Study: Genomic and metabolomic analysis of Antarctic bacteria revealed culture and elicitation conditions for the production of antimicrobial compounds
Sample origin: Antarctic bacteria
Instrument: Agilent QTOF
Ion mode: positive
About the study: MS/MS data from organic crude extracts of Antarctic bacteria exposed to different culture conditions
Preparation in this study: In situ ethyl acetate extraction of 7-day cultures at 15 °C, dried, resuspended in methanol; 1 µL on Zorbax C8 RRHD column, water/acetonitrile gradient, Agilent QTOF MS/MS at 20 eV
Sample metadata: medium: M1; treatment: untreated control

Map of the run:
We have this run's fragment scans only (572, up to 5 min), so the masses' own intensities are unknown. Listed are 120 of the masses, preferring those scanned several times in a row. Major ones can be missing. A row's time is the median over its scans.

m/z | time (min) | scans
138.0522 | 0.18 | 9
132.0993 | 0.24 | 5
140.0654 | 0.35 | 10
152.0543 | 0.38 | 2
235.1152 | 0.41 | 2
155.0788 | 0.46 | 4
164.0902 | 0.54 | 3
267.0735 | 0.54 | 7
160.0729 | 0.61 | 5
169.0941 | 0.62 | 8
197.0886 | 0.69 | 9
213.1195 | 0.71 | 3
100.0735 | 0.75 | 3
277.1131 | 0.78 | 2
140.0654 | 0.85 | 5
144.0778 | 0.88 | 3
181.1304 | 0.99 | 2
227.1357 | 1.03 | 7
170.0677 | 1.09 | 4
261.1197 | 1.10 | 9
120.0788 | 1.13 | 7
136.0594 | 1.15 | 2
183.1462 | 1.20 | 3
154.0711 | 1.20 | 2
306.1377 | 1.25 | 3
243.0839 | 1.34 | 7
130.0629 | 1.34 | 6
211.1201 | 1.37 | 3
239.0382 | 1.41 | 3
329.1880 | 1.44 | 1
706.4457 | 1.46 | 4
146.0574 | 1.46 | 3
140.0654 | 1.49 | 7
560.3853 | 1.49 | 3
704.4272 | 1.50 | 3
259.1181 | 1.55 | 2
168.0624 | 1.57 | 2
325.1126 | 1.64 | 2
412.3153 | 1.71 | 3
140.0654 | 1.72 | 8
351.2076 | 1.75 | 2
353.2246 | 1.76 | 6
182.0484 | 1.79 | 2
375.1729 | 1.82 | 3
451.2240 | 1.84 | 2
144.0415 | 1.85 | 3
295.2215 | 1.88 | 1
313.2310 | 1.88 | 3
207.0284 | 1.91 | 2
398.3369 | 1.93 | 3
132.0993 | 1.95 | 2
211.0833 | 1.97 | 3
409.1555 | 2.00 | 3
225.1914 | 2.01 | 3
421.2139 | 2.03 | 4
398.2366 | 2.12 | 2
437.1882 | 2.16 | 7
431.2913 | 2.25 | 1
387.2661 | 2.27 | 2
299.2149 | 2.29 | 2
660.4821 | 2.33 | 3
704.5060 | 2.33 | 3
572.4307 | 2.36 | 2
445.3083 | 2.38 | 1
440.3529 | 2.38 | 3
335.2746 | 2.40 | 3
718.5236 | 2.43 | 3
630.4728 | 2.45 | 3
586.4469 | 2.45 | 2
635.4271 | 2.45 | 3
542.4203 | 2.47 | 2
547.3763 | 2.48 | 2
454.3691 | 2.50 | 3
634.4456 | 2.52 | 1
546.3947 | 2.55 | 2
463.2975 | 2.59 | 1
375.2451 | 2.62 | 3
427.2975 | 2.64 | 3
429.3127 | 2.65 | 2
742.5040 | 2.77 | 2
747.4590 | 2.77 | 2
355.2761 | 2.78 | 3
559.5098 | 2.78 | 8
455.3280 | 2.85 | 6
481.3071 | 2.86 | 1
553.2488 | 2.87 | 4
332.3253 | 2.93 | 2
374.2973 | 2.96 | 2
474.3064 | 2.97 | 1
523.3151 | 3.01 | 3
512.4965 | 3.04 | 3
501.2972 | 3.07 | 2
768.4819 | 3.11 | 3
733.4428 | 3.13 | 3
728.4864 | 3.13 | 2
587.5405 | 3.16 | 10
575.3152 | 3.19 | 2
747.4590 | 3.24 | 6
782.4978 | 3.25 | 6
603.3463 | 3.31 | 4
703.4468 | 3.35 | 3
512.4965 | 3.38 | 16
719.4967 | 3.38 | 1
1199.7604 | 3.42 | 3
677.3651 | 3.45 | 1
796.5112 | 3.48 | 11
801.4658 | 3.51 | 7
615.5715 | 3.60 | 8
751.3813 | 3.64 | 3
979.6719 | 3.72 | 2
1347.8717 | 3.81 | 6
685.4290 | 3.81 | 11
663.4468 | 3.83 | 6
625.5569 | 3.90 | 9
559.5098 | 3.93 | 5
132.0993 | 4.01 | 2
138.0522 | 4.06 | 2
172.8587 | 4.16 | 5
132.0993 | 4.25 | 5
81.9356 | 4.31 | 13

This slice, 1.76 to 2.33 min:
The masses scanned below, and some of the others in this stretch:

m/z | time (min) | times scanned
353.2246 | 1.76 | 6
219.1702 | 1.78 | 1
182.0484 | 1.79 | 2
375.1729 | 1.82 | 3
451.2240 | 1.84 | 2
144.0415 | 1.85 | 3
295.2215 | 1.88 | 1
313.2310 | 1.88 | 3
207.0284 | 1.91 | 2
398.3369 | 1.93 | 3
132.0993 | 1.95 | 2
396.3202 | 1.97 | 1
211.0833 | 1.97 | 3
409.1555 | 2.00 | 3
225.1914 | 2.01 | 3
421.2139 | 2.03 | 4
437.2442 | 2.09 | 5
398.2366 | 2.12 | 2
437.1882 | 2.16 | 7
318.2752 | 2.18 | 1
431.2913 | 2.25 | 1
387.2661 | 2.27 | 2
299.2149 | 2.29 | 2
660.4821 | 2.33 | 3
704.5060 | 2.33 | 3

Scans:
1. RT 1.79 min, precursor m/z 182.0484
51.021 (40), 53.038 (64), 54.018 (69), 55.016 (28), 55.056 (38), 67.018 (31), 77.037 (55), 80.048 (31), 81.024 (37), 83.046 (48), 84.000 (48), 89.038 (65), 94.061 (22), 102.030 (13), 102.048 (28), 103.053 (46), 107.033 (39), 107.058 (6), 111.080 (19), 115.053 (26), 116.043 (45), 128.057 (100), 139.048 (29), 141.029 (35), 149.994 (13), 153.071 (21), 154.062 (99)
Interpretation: Tentative composition C6H8N5S+. A better scan would help confirm this. Much of the strong signal is not assigned to this ion.

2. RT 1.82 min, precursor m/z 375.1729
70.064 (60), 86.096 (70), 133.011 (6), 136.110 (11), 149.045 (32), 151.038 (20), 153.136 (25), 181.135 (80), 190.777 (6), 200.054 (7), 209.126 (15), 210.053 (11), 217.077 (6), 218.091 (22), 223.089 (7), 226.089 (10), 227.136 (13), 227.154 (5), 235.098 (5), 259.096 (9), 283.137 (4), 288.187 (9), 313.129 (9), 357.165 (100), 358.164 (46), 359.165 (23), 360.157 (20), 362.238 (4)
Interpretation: Mass differences fit H2O to 357.165. Fragments with one fitting formula: 86.096 C5H12N+, 70.064 C4H8N+. No confident formula. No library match.

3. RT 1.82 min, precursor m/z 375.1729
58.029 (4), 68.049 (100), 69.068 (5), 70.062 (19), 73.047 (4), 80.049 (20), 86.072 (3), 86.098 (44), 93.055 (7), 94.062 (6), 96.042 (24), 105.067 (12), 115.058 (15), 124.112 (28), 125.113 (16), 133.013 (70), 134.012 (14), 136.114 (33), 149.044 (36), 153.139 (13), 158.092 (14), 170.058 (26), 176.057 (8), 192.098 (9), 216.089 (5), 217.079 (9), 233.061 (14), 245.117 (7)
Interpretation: Fragments with one fitting formula: 153.139 C9H17N2+, 69.068 C5H9+, 68.049 C4H6N+. No confident formula. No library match.

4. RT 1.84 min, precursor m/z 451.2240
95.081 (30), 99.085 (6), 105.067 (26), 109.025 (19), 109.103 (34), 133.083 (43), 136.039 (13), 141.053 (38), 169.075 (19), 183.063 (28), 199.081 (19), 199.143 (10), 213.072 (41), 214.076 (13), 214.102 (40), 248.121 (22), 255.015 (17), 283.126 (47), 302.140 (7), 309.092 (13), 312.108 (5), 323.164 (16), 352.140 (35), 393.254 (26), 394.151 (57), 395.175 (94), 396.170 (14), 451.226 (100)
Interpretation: Tentative composition C22H36NaO8+. Another ion of the same compound would help confirm this. Much of the strong signal is not assigned to this ion.

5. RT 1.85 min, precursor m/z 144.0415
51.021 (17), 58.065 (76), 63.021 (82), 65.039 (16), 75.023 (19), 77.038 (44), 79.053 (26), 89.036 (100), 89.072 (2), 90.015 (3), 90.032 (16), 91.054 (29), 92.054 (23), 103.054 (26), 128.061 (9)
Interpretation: Fragments with one fitting formula: 91.054 C7H7+, 65.039 C5H5+. No confident formula. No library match.

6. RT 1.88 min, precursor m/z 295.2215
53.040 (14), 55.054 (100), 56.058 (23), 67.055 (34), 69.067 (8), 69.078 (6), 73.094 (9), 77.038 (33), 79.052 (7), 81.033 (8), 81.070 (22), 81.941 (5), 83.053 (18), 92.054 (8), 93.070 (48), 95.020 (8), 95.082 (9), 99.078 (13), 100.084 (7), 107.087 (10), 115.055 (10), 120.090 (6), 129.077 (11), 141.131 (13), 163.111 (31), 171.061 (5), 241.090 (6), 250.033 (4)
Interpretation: Fragments with one fitting formula: 93.070 C7H9+, 81.070 C6H9+, 67.055 C5H7+, 55.054 C4H7+, 53.040 C4H5+. No confident formula. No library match.

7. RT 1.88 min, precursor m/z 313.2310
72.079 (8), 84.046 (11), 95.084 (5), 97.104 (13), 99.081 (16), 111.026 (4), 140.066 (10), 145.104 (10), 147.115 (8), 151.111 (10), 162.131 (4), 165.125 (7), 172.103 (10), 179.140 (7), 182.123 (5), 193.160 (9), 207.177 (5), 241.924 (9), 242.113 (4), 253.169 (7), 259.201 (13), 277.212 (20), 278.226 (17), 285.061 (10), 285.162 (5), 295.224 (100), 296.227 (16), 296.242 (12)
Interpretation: Mass differences fit 2 H2O to 277.212, 3 H2O to 259.201. No confident formula. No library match.

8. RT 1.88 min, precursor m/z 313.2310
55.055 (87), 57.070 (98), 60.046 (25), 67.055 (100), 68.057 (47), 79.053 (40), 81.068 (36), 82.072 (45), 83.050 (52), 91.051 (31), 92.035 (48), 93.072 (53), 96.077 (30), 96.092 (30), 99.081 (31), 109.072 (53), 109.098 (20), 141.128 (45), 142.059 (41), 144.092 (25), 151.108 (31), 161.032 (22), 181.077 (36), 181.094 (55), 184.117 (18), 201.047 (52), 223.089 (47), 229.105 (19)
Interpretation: Fragments with one fitting formula: 142.059 C5H8N3O2+, 141.128 C9H17O+, 67.055 C5H7+, 60.046 C2H6NO+, 57.070 C4H9+, 55.055 C4H7+. No confident formula. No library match.

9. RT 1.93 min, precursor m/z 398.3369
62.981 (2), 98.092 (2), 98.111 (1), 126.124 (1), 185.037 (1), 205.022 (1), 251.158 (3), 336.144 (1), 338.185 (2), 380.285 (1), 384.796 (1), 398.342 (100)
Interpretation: Composition C27H44NO+; not identified further. A better scan would help confirm this.

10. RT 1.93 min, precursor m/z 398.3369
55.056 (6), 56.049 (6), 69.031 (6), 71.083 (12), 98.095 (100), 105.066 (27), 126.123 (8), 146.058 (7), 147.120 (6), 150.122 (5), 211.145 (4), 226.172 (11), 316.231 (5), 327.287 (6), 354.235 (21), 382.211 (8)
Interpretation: [M+H]+ of C27H43NO; a weak lead is Solanidine, CC1CCC2C(C)C3C(CC4C5CC=C6CC(O)CCC6(C)C5CCC43C)N2C1 or something close to it. Estimated probability 0.57.
Fragment ions: 56.049 C3H6N+ | 98.095 C6H12N+ | 146.058 C9H8NO+
Structure candidates for C27H43NO [M+H]+, most likely first: 42% Solanidine, CC1CCC2C(C)C3C(CC4C5CC=C6CC(O)CCC6(C)C5CCC43C)N2C1 | 10% CC1CCC2C(C)C3C(CC4C5CCC6=CC(O)CCC6(C)C5CCC43C)N2C1 | 48% not listed

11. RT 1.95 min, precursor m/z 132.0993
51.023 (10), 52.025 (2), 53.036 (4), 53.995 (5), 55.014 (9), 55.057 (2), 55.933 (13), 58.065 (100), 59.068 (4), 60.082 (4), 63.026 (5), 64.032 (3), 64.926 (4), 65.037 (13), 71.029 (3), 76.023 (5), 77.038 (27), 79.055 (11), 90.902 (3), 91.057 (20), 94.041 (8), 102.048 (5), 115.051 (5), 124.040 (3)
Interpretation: Fragments with one fitting formula: 58.065 C3H8N+. No confident formula. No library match.

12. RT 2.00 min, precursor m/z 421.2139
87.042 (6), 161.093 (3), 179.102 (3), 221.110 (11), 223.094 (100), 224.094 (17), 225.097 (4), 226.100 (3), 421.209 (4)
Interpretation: Fragments with one fitting formula: 87.042 C4H7O2+. Candidate ion formulas, none certain: C22H33N2O4S+, score 0.13. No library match.

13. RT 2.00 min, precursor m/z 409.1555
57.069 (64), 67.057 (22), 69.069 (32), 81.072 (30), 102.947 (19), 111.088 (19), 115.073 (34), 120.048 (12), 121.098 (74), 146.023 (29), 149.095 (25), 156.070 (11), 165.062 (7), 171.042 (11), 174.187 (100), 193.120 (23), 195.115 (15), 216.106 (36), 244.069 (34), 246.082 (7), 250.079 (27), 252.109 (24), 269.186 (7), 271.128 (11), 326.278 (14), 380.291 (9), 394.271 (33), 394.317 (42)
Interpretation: Fragments with one fitting formula: 69.069 C5H9+, 57.069 C4H9+. No confident formula. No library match.

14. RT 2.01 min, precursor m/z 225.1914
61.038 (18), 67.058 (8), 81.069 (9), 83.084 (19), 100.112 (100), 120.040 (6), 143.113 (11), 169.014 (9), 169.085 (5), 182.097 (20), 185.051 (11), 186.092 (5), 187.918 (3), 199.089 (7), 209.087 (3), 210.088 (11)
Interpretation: Fragments with one fitting formula: 100.112 C6H14N+. No confident formula. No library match.

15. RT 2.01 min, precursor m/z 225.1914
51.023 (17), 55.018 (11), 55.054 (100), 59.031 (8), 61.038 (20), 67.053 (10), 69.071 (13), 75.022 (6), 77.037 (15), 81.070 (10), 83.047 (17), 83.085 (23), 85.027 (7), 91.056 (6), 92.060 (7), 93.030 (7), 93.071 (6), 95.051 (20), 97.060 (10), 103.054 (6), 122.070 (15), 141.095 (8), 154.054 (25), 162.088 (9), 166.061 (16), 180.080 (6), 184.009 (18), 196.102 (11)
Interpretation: No confident formula. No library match.

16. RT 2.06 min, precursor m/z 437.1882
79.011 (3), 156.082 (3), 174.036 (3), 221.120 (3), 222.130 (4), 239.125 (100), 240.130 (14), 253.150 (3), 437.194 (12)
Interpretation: Tentative composition C24H30NaO6+. Another ion of the same compound would help confirm this. Estimated probability 0.68.

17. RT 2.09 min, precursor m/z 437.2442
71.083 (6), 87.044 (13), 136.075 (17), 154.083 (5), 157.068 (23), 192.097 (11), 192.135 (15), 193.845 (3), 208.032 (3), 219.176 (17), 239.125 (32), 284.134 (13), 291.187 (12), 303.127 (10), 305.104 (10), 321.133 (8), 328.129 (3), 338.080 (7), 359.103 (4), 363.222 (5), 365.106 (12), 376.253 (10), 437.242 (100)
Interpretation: Mass differences fit C6H10O4 to 291.187. Fragments with one fitting formula: 87.044 C4H7O2+. No confident formula. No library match.

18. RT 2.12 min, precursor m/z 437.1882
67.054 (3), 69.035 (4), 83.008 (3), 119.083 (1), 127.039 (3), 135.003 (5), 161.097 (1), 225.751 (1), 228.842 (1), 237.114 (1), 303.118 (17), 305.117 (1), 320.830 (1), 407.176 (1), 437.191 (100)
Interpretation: Tentative composition C24H30NaO6+. Another ion of the same compound would help confirm this. Estimated probability 0.68.
Fragment ions: 67.054 C5H7+ | 127.039 C6H7O3+ | 303.118 C15H20NaO5+ | 305.117 C18H18NaO3+ | 437.191 precursor

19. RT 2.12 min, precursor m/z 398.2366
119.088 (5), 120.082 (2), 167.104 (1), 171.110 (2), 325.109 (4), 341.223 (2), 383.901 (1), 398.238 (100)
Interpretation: Tentative composition C21H33N3NaO3+. Another ion of the same compound would help confirm this.

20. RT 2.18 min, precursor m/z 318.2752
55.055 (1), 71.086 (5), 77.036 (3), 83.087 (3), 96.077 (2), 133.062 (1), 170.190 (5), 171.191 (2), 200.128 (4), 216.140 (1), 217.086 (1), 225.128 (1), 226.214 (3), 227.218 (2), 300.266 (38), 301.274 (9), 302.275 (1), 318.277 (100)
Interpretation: Composition C21H36NO+; not identified further. Estimated probability 1.00.
Fragment ions: 71.086 C5H11+ | 83.087 C6H11+ | 170.190 C11H24N+ | 226.214 C14H28NO+ loss of C7H8 | 300.266 C21H34N+ loss of H2O | 318.277 precursor

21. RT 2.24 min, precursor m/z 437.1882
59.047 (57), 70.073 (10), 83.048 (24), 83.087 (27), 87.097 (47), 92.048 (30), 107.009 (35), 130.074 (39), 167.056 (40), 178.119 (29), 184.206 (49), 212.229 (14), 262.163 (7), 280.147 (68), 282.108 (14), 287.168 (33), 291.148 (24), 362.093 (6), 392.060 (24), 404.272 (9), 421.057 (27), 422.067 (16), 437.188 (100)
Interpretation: Tentative composition C24H30NaO6+. Another ion of the same compound would help confirm this.

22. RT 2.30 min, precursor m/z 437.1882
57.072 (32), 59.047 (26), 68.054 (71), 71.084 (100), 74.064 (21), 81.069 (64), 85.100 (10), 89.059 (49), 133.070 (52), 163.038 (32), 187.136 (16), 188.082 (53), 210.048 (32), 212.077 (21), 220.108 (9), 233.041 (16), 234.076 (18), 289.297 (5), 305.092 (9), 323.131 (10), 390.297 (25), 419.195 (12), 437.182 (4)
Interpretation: Tentative composition C24H30NaO6+. Another ion of the same compound would help confirm this. Estimated probability 0.62.
Fragment ions: 71.084 C5H11+ | 81.069 C6H9+ | 85.100 C6H13+ | 163.038 C9H7O3+ | 233.041 C10H10NaO5+

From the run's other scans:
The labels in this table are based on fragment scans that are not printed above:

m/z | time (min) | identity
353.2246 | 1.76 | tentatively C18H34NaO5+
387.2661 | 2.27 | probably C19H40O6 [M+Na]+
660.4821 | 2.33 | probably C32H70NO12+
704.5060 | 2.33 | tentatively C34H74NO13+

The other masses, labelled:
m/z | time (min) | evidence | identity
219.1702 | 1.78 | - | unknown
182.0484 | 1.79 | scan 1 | tentatively C6H8N5S+ (the spectrum may be mixed)
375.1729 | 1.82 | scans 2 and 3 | unknown
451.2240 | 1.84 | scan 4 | tentatively C22H36NaO8+ (the spectrum may be mixed)
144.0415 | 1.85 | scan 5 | unknown
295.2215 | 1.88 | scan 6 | unknown
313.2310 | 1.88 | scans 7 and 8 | unknown
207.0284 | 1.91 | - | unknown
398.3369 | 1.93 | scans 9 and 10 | tentatively Solanidine or an isomer, C27H43NO [M+H]+
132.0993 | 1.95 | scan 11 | unknown
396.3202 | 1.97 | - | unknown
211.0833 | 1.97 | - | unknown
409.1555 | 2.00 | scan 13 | unknown
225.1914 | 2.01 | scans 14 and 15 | unknown
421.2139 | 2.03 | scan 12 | unknown
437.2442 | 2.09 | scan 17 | unknown
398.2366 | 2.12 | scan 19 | tentatively C21H33N3NaO3+
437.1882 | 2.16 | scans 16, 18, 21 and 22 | tentatively C24H30NaO6+
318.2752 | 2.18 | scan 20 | C21H36NO+
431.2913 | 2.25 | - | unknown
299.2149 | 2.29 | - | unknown